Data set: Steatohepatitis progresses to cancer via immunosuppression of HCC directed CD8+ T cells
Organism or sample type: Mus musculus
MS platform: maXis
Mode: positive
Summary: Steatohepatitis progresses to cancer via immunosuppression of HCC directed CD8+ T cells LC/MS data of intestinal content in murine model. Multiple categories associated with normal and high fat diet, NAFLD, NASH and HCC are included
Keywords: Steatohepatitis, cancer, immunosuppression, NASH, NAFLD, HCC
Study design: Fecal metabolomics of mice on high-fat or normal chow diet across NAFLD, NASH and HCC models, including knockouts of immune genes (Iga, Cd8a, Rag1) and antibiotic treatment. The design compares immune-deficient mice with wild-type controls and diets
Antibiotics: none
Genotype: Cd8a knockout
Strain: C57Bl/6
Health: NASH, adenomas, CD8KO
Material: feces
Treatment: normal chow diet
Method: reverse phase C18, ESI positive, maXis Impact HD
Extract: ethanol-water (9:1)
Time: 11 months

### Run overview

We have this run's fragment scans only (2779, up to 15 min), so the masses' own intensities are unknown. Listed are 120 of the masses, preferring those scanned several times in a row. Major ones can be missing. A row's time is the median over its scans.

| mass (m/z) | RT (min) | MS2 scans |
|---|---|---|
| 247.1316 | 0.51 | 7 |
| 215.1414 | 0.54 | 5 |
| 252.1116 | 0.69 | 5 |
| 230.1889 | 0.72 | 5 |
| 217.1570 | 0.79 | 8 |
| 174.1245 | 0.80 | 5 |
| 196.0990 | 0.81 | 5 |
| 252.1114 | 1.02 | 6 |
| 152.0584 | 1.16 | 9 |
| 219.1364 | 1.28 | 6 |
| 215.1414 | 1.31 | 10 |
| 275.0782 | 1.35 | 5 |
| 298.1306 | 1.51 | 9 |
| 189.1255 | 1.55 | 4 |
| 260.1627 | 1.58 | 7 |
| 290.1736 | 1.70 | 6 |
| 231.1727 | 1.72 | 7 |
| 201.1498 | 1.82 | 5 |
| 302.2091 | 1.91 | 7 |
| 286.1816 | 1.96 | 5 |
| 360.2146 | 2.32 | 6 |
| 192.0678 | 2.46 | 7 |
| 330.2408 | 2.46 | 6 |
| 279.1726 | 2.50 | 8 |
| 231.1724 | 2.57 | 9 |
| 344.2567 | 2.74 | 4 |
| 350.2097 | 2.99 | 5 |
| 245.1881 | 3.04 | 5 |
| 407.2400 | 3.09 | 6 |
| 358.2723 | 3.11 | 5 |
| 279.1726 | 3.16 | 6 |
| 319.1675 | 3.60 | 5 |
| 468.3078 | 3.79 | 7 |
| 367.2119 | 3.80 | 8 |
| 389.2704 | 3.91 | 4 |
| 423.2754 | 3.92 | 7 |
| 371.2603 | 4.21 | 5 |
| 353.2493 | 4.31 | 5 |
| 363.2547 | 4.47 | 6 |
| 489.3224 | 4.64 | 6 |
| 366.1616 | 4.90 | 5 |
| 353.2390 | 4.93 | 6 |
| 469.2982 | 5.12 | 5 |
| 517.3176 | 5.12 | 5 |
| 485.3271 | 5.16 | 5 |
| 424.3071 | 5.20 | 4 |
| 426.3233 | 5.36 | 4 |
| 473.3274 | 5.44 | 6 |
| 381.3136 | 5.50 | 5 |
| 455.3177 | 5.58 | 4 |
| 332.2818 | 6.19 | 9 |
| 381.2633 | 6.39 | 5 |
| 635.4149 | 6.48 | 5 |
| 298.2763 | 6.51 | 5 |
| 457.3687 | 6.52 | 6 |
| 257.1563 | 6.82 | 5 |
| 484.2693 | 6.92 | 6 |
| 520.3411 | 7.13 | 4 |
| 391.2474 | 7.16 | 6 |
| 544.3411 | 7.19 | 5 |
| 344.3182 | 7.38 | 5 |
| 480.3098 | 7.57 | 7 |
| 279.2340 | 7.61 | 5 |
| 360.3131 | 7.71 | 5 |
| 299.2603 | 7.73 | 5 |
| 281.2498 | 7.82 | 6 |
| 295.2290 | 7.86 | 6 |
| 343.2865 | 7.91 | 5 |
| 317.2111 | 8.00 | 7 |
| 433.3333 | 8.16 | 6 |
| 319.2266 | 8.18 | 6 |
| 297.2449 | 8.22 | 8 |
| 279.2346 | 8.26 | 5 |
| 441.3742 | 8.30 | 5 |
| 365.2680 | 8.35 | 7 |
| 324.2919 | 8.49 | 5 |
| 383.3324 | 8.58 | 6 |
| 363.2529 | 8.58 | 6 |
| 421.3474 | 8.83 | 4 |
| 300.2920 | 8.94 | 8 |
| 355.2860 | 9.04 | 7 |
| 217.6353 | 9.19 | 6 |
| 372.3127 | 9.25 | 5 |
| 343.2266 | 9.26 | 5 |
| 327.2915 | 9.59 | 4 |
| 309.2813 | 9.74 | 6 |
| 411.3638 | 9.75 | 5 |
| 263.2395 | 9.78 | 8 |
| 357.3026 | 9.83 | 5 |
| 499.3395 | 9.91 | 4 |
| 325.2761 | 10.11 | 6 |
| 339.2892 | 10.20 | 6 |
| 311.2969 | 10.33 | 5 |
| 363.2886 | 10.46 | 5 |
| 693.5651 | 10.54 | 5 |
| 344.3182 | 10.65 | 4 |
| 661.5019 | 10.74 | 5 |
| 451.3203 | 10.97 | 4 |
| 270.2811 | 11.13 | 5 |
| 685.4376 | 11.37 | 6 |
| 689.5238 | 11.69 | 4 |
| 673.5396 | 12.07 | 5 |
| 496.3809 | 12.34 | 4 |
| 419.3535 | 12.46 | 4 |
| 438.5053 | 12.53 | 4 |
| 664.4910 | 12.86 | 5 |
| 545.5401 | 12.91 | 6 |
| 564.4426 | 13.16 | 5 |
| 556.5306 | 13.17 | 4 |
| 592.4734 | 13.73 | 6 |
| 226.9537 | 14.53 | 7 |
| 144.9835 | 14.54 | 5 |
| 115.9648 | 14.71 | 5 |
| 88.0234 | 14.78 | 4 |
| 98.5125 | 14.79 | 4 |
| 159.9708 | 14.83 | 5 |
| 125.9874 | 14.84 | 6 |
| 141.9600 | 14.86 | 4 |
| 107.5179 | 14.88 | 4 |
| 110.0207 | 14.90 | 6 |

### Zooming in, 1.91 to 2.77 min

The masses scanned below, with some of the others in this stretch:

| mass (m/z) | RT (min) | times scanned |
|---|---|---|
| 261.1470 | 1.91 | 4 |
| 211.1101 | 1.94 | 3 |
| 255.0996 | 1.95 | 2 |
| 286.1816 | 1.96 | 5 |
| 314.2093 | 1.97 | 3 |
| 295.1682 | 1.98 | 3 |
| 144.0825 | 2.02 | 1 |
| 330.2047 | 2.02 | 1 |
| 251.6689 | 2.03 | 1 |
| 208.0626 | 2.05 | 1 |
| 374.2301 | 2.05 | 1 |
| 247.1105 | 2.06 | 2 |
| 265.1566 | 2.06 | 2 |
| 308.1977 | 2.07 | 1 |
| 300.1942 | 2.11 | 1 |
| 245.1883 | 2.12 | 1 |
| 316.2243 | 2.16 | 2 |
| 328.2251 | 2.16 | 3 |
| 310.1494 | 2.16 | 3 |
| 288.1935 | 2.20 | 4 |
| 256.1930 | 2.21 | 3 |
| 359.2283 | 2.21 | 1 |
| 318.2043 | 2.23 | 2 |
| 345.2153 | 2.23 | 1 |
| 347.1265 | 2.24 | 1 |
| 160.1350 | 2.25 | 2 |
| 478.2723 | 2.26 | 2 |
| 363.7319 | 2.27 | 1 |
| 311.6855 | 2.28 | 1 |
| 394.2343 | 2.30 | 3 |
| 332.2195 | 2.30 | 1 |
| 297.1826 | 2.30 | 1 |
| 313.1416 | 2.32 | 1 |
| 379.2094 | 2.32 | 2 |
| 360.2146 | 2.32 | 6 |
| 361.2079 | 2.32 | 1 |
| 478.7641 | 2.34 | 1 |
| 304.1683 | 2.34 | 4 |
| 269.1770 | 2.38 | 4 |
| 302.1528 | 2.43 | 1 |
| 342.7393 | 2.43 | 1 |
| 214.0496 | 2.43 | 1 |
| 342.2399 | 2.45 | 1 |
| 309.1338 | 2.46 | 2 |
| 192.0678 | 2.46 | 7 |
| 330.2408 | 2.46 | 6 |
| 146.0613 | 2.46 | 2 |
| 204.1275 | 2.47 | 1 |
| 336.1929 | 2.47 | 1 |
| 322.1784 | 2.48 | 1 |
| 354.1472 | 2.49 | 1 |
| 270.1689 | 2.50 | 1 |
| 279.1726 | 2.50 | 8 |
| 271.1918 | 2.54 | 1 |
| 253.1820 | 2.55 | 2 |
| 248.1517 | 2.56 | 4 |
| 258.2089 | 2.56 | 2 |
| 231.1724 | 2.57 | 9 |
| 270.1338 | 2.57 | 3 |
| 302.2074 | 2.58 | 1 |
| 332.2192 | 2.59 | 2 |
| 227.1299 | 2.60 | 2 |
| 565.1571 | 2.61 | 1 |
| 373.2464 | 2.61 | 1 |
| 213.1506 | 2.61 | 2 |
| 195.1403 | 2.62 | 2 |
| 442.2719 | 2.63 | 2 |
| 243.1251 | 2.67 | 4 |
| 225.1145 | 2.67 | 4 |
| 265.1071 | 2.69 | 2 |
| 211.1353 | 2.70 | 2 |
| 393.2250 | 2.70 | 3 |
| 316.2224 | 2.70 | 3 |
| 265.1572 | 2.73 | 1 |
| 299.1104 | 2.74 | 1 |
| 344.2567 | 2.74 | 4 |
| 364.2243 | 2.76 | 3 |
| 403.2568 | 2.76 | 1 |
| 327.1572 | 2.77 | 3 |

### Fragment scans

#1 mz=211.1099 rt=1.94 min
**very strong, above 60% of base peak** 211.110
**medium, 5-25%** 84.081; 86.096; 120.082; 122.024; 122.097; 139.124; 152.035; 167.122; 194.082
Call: The ion is C10H15N2O3+.
Possible structures for C10H14N2O3 [M+H]+ (probability): NCCCCn1c(C=O)ccc1C(=O)O (in silico), p=0.17; other, p=0.83
Peak assignments: m/z 84.081 C5H10N+; m/z 86.096 C5H12N+; m/z 120.082 C8H10N+; m/z 122.024 C6H4NO2+; m/z 122.097 C8H12N+; m/z 139.124 C8H15N2+; m/z 152.035 C7H6NO3+; m/z 194.082 C10H12NO3+; m/z 211.110 C10H15N2O3+ (precursor)

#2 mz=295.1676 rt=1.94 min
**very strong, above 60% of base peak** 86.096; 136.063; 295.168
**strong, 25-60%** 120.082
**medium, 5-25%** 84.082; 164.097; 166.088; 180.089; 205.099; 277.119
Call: [M+H]+ of C15H22N2O4; a weak lead is H-Leu-Tyr-OH, CC(C)CC(N)C(=O)NC(Cc1ccc(O)cc1)C(=O)O or something close to it. This scan alone may not settle the call.
Possible structures for C15H22N2O4 [M+H]+ (probability): H-Leu-Tyr-OH, CC(C)CC(N)C(=O)NC(Cc1ccc(O)cc1)C(=O)O, p=0.27; Ile-Tyr, CCC(C)C(N)C(=O)NC(Cc1ccc(O)cc1)C(=O)O, p=0.09; other, p=0.64
Peak assignments: m/z 84.082 C5H10N+; m/z 86.096 C5H12N+; m/z 120.082 C8H10N+; m/z 166.088 C9H12NO2+; m/z 205.099 C11H13N2O2+; m/z 295.168 C15H23N2O4+ (precursor)

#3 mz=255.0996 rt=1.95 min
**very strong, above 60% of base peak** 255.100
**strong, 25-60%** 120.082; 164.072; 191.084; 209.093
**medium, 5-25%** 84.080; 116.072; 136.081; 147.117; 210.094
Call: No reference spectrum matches. Candidate ion formulas, none certain: C11H15N2O5+ 0.46. Mass differences fit CH2O2 to 209.093, CH2O2 + H2O to 191.084. Small ions: 120.082 C8H10N+, 116.072 C5H10NO2+, 84.080 C5H10N+.

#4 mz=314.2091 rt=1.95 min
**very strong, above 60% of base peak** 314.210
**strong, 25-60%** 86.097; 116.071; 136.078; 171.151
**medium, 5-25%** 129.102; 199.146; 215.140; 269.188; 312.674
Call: Likely formula C15H27N3O4 ([M+H]+, ion C15H28N3O4+).
Peak assignments: m/z 86.097 C5H12N+; m/z 116.071 C5H10NO2+; m/z 129.102 C6H13N2O+; m/z 171.151 C9H19N2O+; m/z 199.146 C10H19N2O2+; m/z 215.140 C10H19N2O3+; m/z 269.188 C14H25N2O3+; m/z 314.210 C15H28N3O4+ (precursor)

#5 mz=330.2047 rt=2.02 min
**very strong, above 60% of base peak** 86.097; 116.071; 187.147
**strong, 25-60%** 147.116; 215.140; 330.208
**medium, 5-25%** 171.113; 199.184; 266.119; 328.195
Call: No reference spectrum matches. Formula: undetermined. Small ions: 116.071 C5H10NO2+, 86.097 C5H12N+.

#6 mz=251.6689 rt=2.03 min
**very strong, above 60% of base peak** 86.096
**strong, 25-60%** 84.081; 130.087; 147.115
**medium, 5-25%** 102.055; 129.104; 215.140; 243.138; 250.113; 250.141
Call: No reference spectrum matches. Formula: undetermined.

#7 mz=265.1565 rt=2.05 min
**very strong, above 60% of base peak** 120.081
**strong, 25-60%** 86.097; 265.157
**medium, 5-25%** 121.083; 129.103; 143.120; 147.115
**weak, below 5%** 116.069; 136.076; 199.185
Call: [M+H]+ of C14H20N2O3; probably Phenylalanylvaline, CC(C)C(NC(=O)C(N)Cc1ccccc1)C(=O)O or a near isomer.
Peak assignments: m/z 86.097 C5H12N+; m/z 120.081 C8H10N+; m/z 129.103 C6H13N2O+; m/z 136.076 C8H10NO+; m/z 143.120 C7H15N2O+; m/z 265.157 C14H21N2O3+ (precursor)

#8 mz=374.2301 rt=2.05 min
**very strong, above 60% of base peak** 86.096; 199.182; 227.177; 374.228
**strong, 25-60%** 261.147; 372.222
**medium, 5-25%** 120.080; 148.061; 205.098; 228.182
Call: Likely formula C17H31N3O6 ([M+H]+, ion C17H32N3O6+).
Possible structures for C17H31N3O6 [M+H]+ (probability): Leu-Leu-Glu, CC(C)CC(N)C(=O)NC(CC(C)C)C(=O)NC(CCC(=O)O)C(=O)O, p=0.09; Ile-Ile-Glu, CCC(C)C(N)C(=O)NC(C(=O)NC(CCC(=O)O)C(=O)O)C(C)CC, p=0.05; Leu-Ile-Glu, CCC(C)C(NC(=O)C(N)CC(C)C)C(=O)NC(CCC(=O)O)C(=O)O, p=0.04; Ile-Leu-Glu, CCC(C)C(N)C(=O)NC(CC(C)C)C(=O)NC(CCC(=O)O)C(=O)O, p=0.04; other, p=0.78
Peak assignments: m/z 86.096 C5H12N+; m/z 120.080 C8H10N+; m/z 148.061 C5H10NO4+; m/z 199.182 C11H23N2O+; m/z 205.098 C11H13N2O2+; m/z 227.177 C12H23N2O2+; m/z 261.147 C11H21N2O5+; m/z 374.228 C17H32N3O6+ (precursor)

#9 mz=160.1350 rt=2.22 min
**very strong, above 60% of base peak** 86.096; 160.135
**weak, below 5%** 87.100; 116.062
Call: The ion is C8H18NO2+.
Peak assignments: m/z 86.096 C5H12N+; m/z 160.135 C8H18NO2+ (precursor)

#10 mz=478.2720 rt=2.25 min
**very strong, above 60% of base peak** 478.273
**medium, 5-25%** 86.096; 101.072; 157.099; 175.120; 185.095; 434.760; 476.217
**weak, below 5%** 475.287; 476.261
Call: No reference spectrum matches. Formula: undetermined. Small ions: 101.072 C4H9N2O+, 86.096 C5H12N+.

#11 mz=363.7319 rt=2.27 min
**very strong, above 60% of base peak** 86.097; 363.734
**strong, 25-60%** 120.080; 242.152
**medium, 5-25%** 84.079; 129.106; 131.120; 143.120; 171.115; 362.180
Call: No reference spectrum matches. Formula: undetermined. Small ions: 143.120 C7H15N2O+, 131.120 C6H15N2O+, 86.097 C5H12N+.

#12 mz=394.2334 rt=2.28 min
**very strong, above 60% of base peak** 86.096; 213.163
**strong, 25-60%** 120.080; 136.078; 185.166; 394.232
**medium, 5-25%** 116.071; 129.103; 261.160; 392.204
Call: Likely formula C20H31N3O5 ([M+H]+, ion C20H32N3O5+).
Peak assignments: m/z 86.096 C5H12N+; m/z 116.071 C5H10NO2+; m/z 120.080 C8H10N+; m/z 129.103 C6H13N2O+; m/z 185.166 C10H21N2O+; m/z 213.163 C16H21+; m/z 261.160 C15H21N2O2+; m/z 394.232 C20H32N3O5+ (precursor)

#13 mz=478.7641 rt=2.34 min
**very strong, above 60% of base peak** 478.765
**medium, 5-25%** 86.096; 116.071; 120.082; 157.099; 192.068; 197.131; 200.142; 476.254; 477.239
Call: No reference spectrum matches. Formula: undetermined. Small ions: 120.082 C8H10N+, 116.071 C5H10NO2+, 86.096 C5H12N+.

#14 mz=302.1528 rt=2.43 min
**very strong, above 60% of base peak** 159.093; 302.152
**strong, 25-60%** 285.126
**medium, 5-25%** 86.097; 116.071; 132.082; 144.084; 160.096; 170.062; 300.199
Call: The ion is C16H20N3O3+.
Peak assignments: m/z 86.097 C5H12N+; m/z 116.071 C5H10NO2+; m/z 132.082 C9H10N+; m/z 159.093 C10H11N2+; m/z 170.062 C11H8NO+; m/z 285.126 C16H17N2O3+; m/z 302.152 C16H20N3O3+ (precursor)

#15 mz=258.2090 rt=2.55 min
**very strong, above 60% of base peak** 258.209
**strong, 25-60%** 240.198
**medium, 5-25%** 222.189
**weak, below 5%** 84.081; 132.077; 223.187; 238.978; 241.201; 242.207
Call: Likely formula C14H27NO3 ([M+H]+, ion C14H28NO3+). This scan alone may not settle the call.
Peak assignments: m/z 240.198 C14H26NO2+; m/z 258.209 C14H28NO3+ (precursor)

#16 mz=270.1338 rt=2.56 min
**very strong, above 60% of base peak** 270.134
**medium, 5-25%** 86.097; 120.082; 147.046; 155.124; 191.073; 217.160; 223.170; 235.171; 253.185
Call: The ion is C11H21NNaO5+. This ion alone may not settle the call.

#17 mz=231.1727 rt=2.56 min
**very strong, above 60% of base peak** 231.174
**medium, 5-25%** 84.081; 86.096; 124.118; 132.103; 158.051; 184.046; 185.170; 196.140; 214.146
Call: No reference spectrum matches. Candidate ion formulas, none certain: C11H23N2O3+ 0.52. The first would be C11H22N2O3 as [M+H]+. Assuming C11H23N2O3+: fragments: 214.146 C11H20NO3+, 132.103 C6H14NO2+, 86.096 C5H12N+, 84.081 C5H10N+. Mass differences fit NH3 to 214.146.

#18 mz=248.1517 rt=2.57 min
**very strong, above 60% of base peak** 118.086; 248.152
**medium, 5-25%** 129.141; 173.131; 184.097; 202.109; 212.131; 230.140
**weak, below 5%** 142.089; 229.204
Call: Tentatively CCOC(=O)CCNC(=O)C(O)C(C)(C)CO (C11H21NO5, [M+H]+). This scan alone may not settle the call.
Possible structures for C11H21NO5 [M+H]+ (probability): CCOC(=O)CCNC(=O)C(O)C(C)(C)CO, p=0.69; other, p=0.31
Peak assignments: m/z 118.086 C5H12NO2+; m/z 184.097 C9H14NO3+; m/z 202.109 C9H16NO4+; m/z 230.140 C11H20NO4+; m/z 248.152 C11H22NO5+ (precursor)

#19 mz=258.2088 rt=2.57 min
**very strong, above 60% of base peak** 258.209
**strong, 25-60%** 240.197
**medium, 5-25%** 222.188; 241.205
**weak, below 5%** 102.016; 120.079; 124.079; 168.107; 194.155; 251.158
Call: Likely formula C14H27NO3 ([M+H]+, ion C14H28NO3+).
Possible structures for C14H27NO3 [M+H]+ (probability): CC1NC(CCCCCCCC(=O)O)CCC1O, p=0.21; other, p=0.79
Peak assignments: m/z 222.188 C14H24NO+; m/z 240.197 C14H26NO2+; m/z 258.209 C14H28NO3+ (precursor)

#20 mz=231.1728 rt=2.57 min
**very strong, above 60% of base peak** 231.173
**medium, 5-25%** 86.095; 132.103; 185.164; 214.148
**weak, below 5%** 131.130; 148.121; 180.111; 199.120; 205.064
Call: The ion is C11H23N2O3+. This scan alone may not settle the call.

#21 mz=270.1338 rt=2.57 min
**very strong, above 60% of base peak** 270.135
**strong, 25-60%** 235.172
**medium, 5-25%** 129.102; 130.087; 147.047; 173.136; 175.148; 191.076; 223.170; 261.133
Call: Elutes with scan 18, and the two masses fit one molecule, C11H21NO5, as [M+H]+ there and [M+Na]+ here. That would make the ion C11H21NNaO5+.

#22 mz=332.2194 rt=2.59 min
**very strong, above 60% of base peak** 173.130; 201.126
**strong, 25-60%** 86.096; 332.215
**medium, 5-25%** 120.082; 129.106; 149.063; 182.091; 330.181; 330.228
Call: Tentative composition C15H30N3O5+.
Possible structures for C15H29N3O5 [M+H]+ (probability): Ser-Leu-Leu, CC(C)CC(NC(=O)C(CC(C)C)NC(=O)C(N)CO)C(=O)O, p=0.21; Ser-Ile-Ile, CCC(C)C(NC(=O)C(NC(=O)C(N)CO)C(C)CC)C(=O)O, p=0.09; Ser-Ile-Leu, CCC(C)C(NC(=O)C(N)CO)C(=O)NC(CC(C)C)C(=O)O, p=0.08; Ser-Leu-Ile, CCC(C)C(NC(=O)C(CC(C)C)NC(=O)C(N)CO)C(=O)O, p=0.06; Thr-Val-Ile, CCC(C)C(NC(=O)C(NC(=O)C(N)C(C)O)C(C)C)C(=O)O, p=0.03; other, p=0.53
Peak assignments: m/z 86.096 C5H12N+; m/z 120.082 C8H10N+; m/z 173.130 C8H17N2O2+; m/z 201.126 C9H17N2O3+

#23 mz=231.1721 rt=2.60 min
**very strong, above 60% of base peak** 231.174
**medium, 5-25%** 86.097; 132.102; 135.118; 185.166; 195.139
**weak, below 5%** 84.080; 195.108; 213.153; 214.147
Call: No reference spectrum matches. Candidate ion formulas, none certain: C11H23N2O3+ 0.87. The first would be C11H22N2O3 as [M+H]+. Assuming C11H23N2O3+: assigned ions: 185.166 C10H21N2O+, 135.118 C10H15+, 132.102 C6H14NO2+, 86.097 C5H12N+, 84.080 C5H10N+. Mass differences fit NH3 to 214.147, CH2O2 to 185.166.

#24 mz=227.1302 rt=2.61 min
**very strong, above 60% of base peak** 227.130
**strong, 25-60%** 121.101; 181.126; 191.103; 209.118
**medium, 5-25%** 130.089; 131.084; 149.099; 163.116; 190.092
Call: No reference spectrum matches. Formula: undetermined. Mass differences fit CH2O2 to 181.126.

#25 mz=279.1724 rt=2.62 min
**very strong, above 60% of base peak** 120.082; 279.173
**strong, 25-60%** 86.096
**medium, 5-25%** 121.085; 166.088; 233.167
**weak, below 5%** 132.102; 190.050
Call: [M+H]+ of C15H22N2O3; a weak lead is H-Phe-Leu-OH, CC(C)CC(NC(=O)C(N)Cc1ccccc1)C(=O)O or something close to it. Likely class: Carboxylic acids and derivatives.
Peak assignments: m/z 86.096 C5H12N+; m/z 120.082 C8H10N+; m/z 132.102 C6H14NO2+; m/z 166.088 C9H12NO2+; m/z 233.167 C14H21N2O+; m/z 279.173 C15H23N2O3+ (precursor)

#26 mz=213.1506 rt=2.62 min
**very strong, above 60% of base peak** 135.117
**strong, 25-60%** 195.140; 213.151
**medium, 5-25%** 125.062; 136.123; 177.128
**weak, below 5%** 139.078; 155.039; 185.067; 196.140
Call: Likely formula C12H20O3 ([M+H]+, ion C12H21O3+). This scan alone may not settle the call.
Possible structures for C12H20O3 [M+H]+ (probability): cucurbic acid, CCC=CCC1C(O)CCC1CC(=O)O, p=0.24; other, p=0.76
Peak assignments: m/z 125.062 C7H9O2+; m/z 135.117 C10H15+; m/z 177.128 C12H17O+; m/z 195.140 C12H19O2+; m/z 213.151 C12H21O3+ (precursor)

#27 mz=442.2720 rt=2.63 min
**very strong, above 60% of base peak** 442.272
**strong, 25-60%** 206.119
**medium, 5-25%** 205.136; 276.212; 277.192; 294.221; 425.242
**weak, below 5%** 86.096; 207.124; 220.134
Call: Likely formula C25H35N3O4 ([M+H]+, ion C25H36N3O4+).
Possible structures for C25H35N3O4 [M+H]+ (probability): NCCCCN(CCCNC(=O)CCc1ccc(O)cc1)C(=O)CCc1ccc(O)cc1 (in silico), p=0.11; O=C(CCc1ccc(O)cc1)NCCCCNCCCNC(=O)CCc1ccc(O)cc1 (in silico), p=0.05; other, p=0.84
Peak assignments: m/z 86.096 C5H12N+; m/z 205.136 C12H17N2O+; m/z 206.119 C12H16NO2+; m/z 220.134 C13H18NO2+; m/z 277.192 C16H25N2O2+; m/z 442.272 C25H36N3O4+ (precursor)

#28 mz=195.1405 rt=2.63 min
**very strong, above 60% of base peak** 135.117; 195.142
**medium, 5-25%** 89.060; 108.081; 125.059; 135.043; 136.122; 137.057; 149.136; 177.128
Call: Elutes with scan 26, and together they fit one molecule, C12H20O3, as [M+H]+ there and [M+H-H2O]+ here. Going by this scan only: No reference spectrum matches. Formula: undetermined. Mass differences fit CH2O2 to 149.136. Small ions: 135.117 C10H15+.

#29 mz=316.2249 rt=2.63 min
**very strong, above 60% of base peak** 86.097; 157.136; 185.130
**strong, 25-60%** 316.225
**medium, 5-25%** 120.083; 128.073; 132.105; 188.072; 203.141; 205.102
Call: Tentative composition C15H30N3O4+. This scan alone may not settle the call.

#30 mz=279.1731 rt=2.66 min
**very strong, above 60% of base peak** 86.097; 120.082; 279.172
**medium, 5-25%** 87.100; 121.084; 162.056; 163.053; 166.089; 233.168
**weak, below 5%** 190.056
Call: [M+H]+ of C15H22N2O3; a weak lead is H-Leu-Phe-OH, CC(C)CC(N)C(=O)NC(Cc1ccccc1)C(=O)O or something close to it. This scan alone may not settle the call.
Possible structures for C15H22N2O3 [M+H]+ (probability): H-Leu-Phe-OH, CC(C)CC(N)C(=O)NC(Cc1ccccc1)C(=O)O, p=0.38; H-Ile-Phe, CCC(C)C(N)C(=O)NC(Cc1ccccc1)C(=O)O, p=0.12; other, p=0.50
Peak assignments: m/z 86.097 C5H12N+; m/z 120.082 C8H10N+; m/z 162.056 C9H8NO2+; m/z 233.168 C14H21N2O+; m/z 279.172 C15H23N2O3+ (precursor)

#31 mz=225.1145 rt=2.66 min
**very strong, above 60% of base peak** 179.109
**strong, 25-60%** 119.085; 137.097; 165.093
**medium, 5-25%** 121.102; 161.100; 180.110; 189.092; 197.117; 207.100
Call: Tentative composition C12H17O4+.
Peak assignments: m/z 119.085 C9H11+; m/z 121.102 C9H13+; m/z 137.097 C9H13O+; m/z 165.093 C10H13O2+; m/z 189.092 C12H13O2+; m/z 197.117 C11H17O3+

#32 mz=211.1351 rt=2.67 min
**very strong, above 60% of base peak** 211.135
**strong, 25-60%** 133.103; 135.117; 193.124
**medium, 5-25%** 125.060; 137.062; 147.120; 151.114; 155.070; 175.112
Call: The ion is C12H19O3+.
Peak assignments: m/z 125.060 C7H9O2+; m/z 133.103 C10H13+; m/z 135.117 C10H15+; m/z 137.062 C8H9O2+; m/z 175.112 C12H15O+; m/z 193.124 C12H17O2+; m/z 211.135 C12H19O3+ (precursor)

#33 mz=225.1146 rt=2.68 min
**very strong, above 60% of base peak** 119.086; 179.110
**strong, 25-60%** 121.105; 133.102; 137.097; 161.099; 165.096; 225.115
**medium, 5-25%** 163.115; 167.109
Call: Tentative composition C12H17O4+.

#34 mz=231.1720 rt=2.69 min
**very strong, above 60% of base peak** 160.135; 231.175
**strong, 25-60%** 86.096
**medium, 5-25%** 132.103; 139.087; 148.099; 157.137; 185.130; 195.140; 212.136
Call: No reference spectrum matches. Formula: undetermined. Mass differences fit C2H6O to 185.130. Small ions: 86.096 C5H12N+.

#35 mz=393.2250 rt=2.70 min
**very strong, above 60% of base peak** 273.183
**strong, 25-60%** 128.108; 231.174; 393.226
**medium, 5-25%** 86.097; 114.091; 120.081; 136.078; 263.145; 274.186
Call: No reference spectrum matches. Formula: undetermined. Mass differences fit C6H10O5 to 231.174. Small ions: 136.078 C8H10NO+, 120.081 C8H10N+, 86.097 C5H12N+.

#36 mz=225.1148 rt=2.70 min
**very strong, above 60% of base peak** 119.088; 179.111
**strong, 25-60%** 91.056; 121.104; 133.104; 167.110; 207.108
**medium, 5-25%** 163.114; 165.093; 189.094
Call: Tentative composition C12H17O4+. This scan alone may not settle the call. Some main peaks are unassigned, so the spectrum may be mixed.

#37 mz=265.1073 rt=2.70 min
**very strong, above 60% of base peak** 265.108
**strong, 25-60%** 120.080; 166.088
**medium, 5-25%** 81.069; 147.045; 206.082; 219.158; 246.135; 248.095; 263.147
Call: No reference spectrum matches. Formula: undetermined.

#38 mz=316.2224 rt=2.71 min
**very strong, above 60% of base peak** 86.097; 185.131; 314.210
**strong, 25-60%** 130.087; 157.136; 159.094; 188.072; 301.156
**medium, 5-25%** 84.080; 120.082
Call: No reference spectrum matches. Formula: undetermined. Small ions: 86.097 C5H12N+.

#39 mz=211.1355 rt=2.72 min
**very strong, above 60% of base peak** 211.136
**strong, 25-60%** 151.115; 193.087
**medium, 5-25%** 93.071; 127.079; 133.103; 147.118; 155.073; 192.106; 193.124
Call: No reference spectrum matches. Formula: undetermined. Mass differences fit H2O to 193.124, C4H8 to 155.073, C2H4O2 to 151.115, CH2O2 + H2O to 147.118. Small ions: 147.118 C11H15+, 133.103 C10H13+, 93.071 C7H9+.

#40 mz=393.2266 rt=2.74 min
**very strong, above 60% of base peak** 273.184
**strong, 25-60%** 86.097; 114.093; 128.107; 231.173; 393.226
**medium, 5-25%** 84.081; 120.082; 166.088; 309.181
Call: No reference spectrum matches. Formula: undetermined. Mass differences fit C6H10O5 to 231.173. Small ions: 120.082 C8H10N+, 114.093 C6H12NO+, 86.097 C5H12N+, 84.081 C5H10N+.

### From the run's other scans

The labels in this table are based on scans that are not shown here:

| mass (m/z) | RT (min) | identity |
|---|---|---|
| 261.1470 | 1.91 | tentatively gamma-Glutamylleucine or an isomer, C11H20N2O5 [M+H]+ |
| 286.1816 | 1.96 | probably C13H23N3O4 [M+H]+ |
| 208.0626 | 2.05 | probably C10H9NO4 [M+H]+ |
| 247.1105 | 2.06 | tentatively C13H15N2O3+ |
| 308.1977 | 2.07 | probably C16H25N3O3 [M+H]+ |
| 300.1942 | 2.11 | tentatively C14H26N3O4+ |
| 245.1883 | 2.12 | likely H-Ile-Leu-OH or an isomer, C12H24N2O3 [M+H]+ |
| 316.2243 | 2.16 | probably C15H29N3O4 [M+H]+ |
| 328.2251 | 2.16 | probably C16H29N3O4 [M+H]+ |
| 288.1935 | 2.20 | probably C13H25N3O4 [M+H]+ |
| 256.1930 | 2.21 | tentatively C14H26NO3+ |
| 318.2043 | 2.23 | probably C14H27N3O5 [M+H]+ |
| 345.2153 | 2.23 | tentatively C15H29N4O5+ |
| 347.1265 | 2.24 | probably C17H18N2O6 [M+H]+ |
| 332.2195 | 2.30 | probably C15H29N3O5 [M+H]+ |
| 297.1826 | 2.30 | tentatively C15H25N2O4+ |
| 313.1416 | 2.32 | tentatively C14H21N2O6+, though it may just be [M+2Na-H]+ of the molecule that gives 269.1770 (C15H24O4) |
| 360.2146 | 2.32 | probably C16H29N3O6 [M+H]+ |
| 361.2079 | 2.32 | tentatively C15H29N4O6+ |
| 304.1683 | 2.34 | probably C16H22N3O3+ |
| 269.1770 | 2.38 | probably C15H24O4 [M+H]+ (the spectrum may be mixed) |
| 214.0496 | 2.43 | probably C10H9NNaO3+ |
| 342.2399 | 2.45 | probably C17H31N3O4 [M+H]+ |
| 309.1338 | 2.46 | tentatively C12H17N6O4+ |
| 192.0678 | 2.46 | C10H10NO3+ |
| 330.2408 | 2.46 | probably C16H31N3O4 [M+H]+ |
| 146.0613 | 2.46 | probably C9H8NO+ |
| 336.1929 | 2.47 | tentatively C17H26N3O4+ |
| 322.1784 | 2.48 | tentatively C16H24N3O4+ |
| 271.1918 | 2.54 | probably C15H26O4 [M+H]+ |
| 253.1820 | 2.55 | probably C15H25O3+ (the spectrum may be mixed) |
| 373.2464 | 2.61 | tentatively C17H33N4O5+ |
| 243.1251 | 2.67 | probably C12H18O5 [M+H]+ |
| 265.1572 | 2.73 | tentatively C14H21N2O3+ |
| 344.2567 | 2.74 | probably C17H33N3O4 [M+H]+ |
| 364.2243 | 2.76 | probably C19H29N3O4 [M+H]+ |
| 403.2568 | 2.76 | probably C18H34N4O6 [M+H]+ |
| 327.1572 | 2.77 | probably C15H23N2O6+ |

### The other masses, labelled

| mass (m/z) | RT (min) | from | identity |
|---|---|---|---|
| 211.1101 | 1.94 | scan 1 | C10H15N2O3+ |
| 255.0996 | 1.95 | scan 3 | unknown |
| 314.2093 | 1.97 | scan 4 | probably C15H27N3O4 [M+H]+ |
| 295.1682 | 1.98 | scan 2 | tentatively H-Leu-Tyr-OH or an isomer, C15H22N2O4 [M+H]+ |
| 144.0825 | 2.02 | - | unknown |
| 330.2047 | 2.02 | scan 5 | unknown |
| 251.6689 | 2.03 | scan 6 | unknown |
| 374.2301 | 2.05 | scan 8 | probably C17H31N3O6 [M+H]+ |
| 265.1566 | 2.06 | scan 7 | likely Phenylalanylvaline or an isomer, C14H20N2O3 [M+H]+ |
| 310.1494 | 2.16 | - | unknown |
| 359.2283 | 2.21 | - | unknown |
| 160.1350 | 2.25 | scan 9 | C8H18NO2+ |
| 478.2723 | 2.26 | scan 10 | unknown |
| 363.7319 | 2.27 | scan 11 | unknown |
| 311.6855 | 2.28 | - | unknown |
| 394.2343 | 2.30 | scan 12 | probably C20H31N3O5 [M+H]+ |
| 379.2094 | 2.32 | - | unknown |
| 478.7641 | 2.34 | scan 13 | unknown |
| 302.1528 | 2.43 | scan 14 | C16H20N3O3+ |
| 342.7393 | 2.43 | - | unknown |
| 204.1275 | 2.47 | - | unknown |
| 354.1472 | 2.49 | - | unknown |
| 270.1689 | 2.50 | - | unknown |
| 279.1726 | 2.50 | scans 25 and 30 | tentatively H-Phe-Leu-OH or an isomer, C15H22N2O3 [M+H]+ |
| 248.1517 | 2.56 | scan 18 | tentatively CCOC(=O)CCNC(=O)C(O)C(C)(C)CO, C11H21NO5 [M+H]+ |
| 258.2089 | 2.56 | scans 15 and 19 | probably C14H27NO3 [M+H]+ |
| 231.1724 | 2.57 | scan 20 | probably C11H23N2O3+ |
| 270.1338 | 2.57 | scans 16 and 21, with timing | probably [M+Na]+ of the molecule that gives 248.1517 (tentatively CCOC(=O)CCNC(=O)C(O)C(C)(C)CO) |
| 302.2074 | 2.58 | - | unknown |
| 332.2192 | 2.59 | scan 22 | tentatively C15H30N3O5+ |
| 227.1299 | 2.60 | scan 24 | unknown |
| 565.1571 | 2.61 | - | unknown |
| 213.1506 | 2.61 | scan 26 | probably C12H20O3 [M+H]+ |
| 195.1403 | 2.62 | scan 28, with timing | probably [M+H-H2O]+ of the molecule that gives 213.1506 (C12H20O3) |
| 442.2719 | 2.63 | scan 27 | probably C25H35N3O4 [M+H]+ |
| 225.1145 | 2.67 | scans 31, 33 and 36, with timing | probably [M+H-H2O]+ of the molecule that gives 243.1251 (C12H18O5) |
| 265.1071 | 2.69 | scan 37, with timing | probably [M+Na]+ of the molecule that gives 243.1251 (C12H18O5) |
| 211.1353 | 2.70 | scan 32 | C12H19O3+ |
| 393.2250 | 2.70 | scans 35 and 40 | unknown |
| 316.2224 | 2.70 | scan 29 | tentatively C15H30N3O4+ |
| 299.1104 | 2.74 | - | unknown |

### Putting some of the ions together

- At 2.56 min, 2 masses probably come from one molecule, tentatively CCOC(=O)CCNC(=O)C(O)C(C)(C)CO (C11H21NO5): 248.1517 [M+H]+ and 270.1338 [M+Na]+.
- At 2.61 min, 2 masses probably come from one molecule, C12H20O3: 213.1506 [M+H]+ and 195.1403 [M+H-H2O]+.
- At 2.67 min, 3 masses probably come from one molecule, C12H18O5: 243.1251 [M+H]+, 265.1071 [M+Na]+ and 225.1145 [M+H-H2O]+.